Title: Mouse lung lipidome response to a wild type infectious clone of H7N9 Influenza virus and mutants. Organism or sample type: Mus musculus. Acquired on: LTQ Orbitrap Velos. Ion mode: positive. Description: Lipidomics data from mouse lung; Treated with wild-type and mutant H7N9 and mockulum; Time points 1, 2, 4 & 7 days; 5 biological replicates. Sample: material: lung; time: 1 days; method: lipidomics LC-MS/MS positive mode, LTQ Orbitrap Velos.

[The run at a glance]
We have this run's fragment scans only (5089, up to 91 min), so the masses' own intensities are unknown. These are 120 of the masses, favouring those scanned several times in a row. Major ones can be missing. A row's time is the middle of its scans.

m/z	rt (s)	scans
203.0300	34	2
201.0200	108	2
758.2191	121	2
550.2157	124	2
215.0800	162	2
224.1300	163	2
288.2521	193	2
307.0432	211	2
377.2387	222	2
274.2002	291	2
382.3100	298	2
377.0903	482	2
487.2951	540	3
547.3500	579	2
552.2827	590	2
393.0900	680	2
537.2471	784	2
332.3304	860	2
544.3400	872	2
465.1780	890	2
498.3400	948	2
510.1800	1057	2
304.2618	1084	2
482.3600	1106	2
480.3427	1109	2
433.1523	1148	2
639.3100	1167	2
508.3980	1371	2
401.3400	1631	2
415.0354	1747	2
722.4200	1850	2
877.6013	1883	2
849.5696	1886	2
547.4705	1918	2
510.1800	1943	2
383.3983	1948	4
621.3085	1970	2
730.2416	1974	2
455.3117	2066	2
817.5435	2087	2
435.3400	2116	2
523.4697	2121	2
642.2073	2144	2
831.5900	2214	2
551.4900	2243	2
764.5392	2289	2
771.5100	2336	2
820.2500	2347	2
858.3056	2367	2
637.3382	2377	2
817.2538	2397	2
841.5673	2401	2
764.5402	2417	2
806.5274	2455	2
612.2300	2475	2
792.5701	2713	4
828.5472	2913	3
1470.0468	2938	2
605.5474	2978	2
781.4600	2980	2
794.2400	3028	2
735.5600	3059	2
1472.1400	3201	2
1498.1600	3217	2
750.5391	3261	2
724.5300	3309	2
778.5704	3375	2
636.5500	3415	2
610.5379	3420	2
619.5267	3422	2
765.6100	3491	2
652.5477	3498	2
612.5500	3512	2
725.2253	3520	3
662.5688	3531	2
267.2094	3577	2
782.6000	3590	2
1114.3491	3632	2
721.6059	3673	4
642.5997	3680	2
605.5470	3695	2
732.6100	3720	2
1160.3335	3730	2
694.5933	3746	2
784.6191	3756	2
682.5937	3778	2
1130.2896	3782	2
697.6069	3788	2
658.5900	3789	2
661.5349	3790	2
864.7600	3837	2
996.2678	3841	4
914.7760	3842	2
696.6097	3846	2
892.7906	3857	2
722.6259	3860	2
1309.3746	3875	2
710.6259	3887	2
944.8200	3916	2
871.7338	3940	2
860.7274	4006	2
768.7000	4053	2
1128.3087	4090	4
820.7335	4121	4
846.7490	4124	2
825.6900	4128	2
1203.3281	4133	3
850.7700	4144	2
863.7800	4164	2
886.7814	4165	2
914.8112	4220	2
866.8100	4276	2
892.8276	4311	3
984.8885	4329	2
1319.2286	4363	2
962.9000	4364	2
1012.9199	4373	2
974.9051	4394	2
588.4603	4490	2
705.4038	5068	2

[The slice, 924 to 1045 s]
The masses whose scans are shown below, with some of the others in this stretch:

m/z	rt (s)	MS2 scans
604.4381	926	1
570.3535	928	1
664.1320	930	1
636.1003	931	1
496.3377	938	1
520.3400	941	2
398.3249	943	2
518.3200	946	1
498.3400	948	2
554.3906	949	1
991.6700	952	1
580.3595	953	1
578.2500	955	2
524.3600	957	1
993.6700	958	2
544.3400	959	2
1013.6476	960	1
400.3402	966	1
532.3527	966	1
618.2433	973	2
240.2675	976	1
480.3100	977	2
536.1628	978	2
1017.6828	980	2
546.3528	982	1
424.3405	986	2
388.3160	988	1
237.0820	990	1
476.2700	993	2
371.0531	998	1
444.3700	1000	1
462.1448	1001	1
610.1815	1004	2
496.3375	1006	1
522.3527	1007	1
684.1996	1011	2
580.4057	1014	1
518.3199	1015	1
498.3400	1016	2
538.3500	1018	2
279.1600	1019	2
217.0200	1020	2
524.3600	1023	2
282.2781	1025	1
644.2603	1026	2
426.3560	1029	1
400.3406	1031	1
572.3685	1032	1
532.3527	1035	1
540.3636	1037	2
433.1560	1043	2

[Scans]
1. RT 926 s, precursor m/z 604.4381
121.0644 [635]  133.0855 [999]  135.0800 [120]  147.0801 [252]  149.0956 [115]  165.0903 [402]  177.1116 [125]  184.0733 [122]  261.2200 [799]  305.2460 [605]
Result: Likely formula C32H58O9 ([M+NH4]+, ion C32H62NO9+). Estimated probability 0.90.
Peaks:
m/z 305.2460 C20H33O2+
m/z 261.2200 C18H29O+
m/z 165.0903 C10H13O2+
m/z 149.0956 C10H13O+
m/z 147.0801 C10H11O+
m/z 135.0800 C9H11O+
m/z 121.0644 C8H9O+
Candidates for C32H58O9 [M+NH4]+, with the chance of each:
CCCCCCCCCCc1ccc(OCCOCCOCCOCCOCCOCCOCCOCCO)cc1 (in silico): 7%
CCCCCCCC(C)(C)c1ccc(OCCOCCOCCOCCOCCOCCOCCOCCO)cc1 (in silico): 4%
none of these: 89%

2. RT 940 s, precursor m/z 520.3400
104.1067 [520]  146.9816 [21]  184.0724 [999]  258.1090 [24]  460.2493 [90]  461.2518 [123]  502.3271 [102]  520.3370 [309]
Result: Probably LPC 18:2, C26H50NO7P, as [M+H]+. Estimated probability 0.80.
Peaks:
m/z 520.3370 C26H51NO7P+ precursor
m/z 502.3271 C26H49NO6P+ (H2O lost)
m/z 184.0724 C5H15NO4P+
m/z 104.1067 C5H14NO+

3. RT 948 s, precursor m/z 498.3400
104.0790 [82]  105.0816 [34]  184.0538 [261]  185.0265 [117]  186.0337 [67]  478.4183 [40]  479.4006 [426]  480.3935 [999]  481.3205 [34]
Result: Ion formula probably C27H48NO7+. A better scan would help confirm this. Much of the strong signal is not assigned to this ion.

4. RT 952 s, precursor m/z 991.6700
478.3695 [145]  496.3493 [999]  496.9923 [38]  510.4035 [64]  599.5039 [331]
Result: Ion formula probably C48H101N2O14P2+. A better scan would help confirm this. Estimated probability 0.58.

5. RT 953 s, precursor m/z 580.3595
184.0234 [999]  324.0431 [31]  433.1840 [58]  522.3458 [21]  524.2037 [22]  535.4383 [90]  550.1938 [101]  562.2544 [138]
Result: Formula candidates: C28H55NO9P+, score 0.18.

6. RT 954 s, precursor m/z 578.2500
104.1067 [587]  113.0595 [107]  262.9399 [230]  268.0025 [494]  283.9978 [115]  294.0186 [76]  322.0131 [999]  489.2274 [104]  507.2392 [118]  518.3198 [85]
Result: Fragments with one fitting formula: 113.0595 C6H9O2+, 104.1067 C5H14NO+.

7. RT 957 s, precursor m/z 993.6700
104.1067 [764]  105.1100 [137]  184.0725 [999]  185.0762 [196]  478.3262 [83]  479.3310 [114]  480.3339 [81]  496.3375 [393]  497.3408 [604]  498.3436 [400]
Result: Ion formula probably C48H101N2O14P2+. The selected precursor is its M+2 isotope peak. Estimated probability 0.60.

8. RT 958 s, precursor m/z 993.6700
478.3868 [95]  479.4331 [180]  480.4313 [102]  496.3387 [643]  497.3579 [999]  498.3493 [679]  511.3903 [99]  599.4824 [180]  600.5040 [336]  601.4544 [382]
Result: Ion formula probably C48H101N2O14P2+. The selected precursor is its M+2 isotope peak. Estimated probability 0.56.

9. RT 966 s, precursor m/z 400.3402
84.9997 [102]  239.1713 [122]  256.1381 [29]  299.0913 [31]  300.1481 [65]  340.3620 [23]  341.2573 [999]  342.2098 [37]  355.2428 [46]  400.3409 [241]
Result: Ion formula probably C23H46NO4+. A better scan would help confirm this.

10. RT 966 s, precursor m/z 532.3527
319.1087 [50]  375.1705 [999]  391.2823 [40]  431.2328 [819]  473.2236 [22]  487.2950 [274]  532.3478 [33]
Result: Losses from the precursor: C2H7N to 487.2950. Formula candidates: C31H51NO4P+, score 0.33.

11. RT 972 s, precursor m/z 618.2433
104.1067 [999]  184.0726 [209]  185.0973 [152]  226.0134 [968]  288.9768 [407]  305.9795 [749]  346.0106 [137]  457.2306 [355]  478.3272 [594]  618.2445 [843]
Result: Fragments with one fitting formula: 104.1067 C5H14NO+. Formula candidates: C26H46NNaO10PS+, score 0.15.

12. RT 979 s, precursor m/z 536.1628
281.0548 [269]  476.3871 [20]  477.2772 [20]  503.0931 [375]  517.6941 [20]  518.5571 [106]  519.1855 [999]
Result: Likely siloxane background ion. A better scan would help confirm this. Estimated probability 0.93.

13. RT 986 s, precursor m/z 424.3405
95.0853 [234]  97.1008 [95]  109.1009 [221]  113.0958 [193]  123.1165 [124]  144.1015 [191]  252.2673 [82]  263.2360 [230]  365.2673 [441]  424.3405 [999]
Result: Ion formula probably C25H46NO4+. Estimated probability 0.69. Class: Fatty Acyls.
Peaks:
m/z 424.3405 C25H46NO4+ precursor
m/z 365.2673 C22H37O4+ (C3H9N lost)
m/z 263.2360 C18H31O+ (C7H15NO3 lost)
m/z 252.2673 C17H34N+ (C8H12O4 lost)
m/z 144.1015 C7H14NO2+
m/z 123.1165 C9H15+
m/z 113.0958 C7H13O+
m/z 109.1009 C8H13+
m/z 97.1008 C7H13+
m/z 95.0853 C7H11+

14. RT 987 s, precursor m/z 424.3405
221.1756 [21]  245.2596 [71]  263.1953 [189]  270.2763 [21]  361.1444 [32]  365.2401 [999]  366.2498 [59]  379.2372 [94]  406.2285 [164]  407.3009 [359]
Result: Ion formula probably C25H46NO4+. Another ion of the same compound would help confirm this. Much of the strong signal is not assigned to this ion.

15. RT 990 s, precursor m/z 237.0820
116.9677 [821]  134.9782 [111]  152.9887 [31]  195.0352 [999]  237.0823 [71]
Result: Likely inorganic or metal-containing ion. Estimated probability 0.93.

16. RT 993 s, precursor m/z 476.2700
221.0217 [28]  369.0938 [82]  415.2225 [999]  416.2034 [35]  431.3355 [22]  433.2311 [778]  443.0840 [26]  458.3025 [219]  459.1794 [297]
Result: Tentatively the lipid LPE 16:0 (C21H44NO7P, [M+Na]+). Estimated probability 0.61.
Peaks:
m/z 433.2311 C19H39NaO7P+ (C2H5N lost)
m/z 415.2225 C19H37NaO6P+ (C2H7NO lost)

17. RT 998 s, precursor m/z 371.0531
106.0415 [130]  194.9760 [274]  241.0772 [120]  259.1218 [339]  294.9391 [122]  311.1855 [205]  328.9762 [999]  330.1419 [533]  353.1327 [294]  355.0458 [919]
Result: Likely metal adduct ion. A better scan would help confirm this. Estimated probability 0.73.

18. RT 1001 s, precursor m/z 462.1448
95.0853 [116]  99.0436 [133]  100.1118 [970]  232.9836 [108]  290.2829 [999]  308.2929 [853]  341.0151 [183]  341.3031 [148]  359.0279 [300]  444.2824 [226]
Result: Fragments with one fitting formula: 100.1118 C6H14N+, 95.0853 C7H11+.

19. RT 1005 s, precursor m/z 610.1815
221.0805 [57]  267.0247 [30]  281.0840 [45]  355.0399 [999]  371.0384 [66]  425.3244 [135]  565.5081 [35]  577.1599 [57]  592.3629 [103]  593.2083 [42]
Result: Likely siloxane background ion. A better scan would help confirm this. Estimated probability 0.93.

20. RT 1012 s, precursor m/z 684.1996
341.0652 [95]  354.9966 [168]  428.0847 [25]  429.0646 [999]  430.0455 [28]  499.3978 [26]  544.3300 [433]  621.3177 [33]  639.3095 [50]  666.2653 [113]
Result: Likely siloxane background ion. A better scan would help confirm this. Estimated probability 0.93.

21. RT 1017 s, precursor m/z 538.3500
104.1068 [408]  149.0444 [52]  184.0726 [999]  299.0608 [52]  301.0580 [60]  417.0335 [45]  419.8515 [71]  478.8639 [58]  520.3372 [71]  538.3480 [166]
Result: Probably LPC 18:1;O, C26H52NO8P, as [M+H]+. Estimated probability 0.89.
Peaks:
m/z 538.3480 C26H53NO8P+ precursor
m/z 520.3372 C26H51NO7P+ (H2O lost)
m/z 184.0726 C5H15NO4P+
m/z 149.0444 C5H9O5+
m/z 104.1068 C5H14NO+

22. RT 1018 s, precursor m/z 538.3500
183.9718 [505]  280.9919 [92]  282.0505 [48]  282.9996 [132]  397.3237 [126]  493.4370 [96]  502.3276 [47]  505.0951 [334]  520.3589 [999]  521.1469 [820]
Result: Composition C26H53NO8P+; not identified further. A better scan would help confirm this. Much of the strong signal is not assigned to this ion.

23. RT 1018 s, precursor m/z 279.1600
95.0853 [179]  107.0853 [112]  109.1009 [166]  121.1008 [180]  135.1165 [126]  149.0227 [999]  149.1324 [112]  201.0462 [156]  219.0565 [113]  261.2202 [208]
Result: Fragments with one fitting formula: 149.1324 C11H17+, 135.1165 C10H15+, 121.1008 C9H13+, 109.1009 C8H13+, 107.0853 C8H11+, 95.0853 C7H11+. Formula candidates: C13H27O4S+, score 0.17.

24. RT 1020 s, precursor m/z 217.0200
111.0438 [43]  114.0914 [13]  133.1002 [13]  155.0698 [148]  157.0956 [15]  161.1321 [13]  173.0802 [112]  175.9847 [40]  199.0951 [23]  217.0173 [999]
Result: No annotation.

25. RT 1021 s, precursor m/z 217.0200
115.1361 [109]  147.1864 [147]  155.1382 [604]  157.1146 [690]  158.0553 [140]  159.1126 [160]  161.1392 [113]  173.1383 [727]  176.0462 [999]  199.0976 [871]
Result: No annotation.

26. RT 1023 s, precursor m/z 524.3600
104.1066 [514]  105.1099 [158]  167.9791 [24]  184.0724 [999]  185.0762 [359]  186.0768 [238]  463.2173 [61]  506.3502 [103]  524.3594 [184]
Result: Ion formula probably C26H53NO7P+. The selected precursor is its M+2 isotope peak. Estimated probability 0.74.

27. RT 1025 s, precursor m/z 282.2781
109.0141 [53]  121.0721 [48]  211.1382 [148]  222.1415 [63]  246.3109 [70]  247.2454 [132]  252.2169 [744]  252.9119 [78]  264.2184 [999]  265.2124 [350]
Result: Ion formula probably C18H36NO+. A better scan would help confirm this. Much of the strong signal is not assigned to this ion.

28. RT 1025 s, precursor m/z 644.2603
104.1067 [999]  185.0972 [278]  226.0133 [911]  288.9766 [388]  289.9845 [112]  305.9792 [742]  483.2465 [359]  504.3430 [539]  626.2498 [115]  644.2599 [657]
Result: Losses from the precursor: H2O to 626.2498. Fragments with one fitting formula: 104.1067 C5H14NO+.

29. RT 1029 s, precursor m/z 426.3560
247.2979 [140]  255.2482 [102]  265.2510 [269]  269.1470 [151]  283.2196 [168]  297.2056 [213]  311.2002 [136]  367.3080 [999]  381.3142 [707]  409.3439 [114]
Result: Ion formula probably C25H48NO4+.

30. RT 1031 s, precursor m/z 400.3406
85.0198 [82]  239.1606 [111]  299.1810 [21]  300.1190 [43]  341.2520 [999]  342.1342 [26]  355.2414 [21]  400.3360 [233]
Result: Ion formula probably C23H46NO4+. Much of the strong signal is not assigned to this ion.

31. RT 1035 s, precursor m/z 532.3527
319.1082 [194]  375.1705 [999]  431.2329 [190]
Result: Formula candidates: C31H51NO4P+, score 0.41.

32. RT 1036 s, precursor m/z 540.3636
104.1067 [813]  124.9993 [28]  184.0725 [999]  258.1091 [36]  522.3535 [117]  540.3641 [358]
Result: Likely formula C26H54NO8P ([M+H]+, ion C26H55NO8P+). Estimated probability 0.91. Class: Glycerophospholipids.
Peaks:
m/z 540.3641 C26H55NO8P+ precursor
m/z 522.3535 C26H53NO7P+ (H2O lost)
m/z 184.0725 C5H15NO4P+
m/z 104.1067 C5H14NO+

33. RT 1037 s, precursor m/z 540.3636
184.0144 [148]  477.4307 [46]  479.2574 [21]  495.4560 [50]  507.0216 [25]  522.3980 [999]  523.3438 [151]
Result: Composition C26H55NO8P+; not identified further. A better scan would help confirm this. Much of the strong signal is not assigned to this ion.

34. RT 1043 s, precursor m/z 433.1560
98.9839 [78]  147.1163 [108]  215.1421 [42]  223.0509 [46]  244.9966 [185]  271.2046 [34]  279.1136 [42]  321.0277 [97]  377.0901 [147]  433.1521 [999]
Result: Fragments with one fitting formula: 147.1163 C11H15+.

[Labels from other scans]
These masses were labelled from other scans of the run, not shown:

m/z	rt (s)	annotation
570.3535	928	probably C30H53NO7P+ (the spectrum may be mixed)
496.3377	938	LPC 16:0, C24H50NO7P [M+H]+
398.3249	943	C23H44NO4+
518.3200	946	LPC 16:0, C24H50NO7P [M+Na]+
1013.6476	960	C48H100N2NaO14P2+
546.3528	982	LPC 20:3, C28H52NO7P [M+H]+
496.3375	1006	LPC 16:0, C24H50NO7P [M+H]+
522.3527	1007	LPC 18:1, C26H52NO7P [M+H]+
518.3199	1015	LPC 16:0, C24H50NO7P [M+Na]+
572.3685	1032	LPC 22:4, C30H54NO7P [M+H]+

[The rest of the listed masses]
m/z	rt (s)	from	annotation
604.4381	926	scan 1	probably C32H58O9 [M+NH4]+
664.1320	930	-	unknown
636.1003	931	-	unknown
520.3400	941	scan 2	likely LPC 18:2, C26H50NO7P [M+H]+
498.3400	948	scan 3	tentatively C27H48NO7+ (the spectrum may be mixed)
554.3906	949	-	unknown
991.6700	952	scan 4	tentatively C48H101N2O14P2+
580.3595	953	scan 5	unknown
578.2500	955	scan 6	unknown
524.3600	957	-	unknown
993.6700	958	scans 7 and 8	perhaps an isotope peak of C48H101N2O14P2+
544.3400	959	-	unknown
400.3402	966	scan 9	tentatively C23H46NO4+
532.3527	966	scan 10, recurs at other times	unknown (perhaps background, or a peak's tail)
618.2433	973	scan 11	unknown
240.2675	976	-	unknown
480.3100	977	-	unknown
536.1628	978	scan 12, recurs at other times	probably a siloxane background ion (perhaps background, or a peak's tail)
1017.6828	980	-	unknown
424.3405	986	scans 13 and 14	tentatively C25H46NO4+
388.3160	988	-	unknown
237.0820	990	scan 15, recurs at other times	probably an inorganic or metal-containing ion (perhaps background, or a peak's tail)
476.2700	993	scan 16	tentatively LPE 16:0, C21H44NO7P [M+Na]+
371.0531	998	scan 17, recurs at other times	probably a metal adduct ion (perhaps background, or a peak's tail)
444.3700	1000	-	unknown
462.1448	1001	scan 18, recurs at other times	unknown (perhaps background, or a peak's tail)
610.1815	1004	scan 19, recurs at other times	probably a siloxane background ion (perhaps background, or a peak's tail)
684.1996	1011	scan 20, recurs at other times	probably a siloxane background ion (perhaps background, or a peak's tail)
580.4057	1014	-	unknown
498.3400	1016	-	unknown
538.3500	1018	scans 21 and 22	likely LPC 18:1;O, C26H52NO8P [M+H]+
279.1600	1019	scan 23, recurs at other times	unknown (perhaps background, or a peak's tail)
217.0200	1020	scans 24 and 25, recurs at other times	unknown (perhaps background, or a peak's tail)
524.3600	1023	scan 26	perhaps an isotope peak of C26H53NO7P+
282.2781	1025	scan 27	tentatively C18H36NO+ (the spectrum may be mixed)
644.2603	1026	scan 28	unknown
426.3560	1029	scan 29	tentatively C25H48NO4+
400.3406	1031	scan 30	tentatively C23H46NO4+ (the spectrum may be mixed)
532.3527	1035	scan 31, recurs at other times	unknown (perhaps background, or a peak's tail)
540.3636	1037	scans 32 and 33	probably C26H54NO8P [M+H]+
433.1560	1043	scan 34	unknown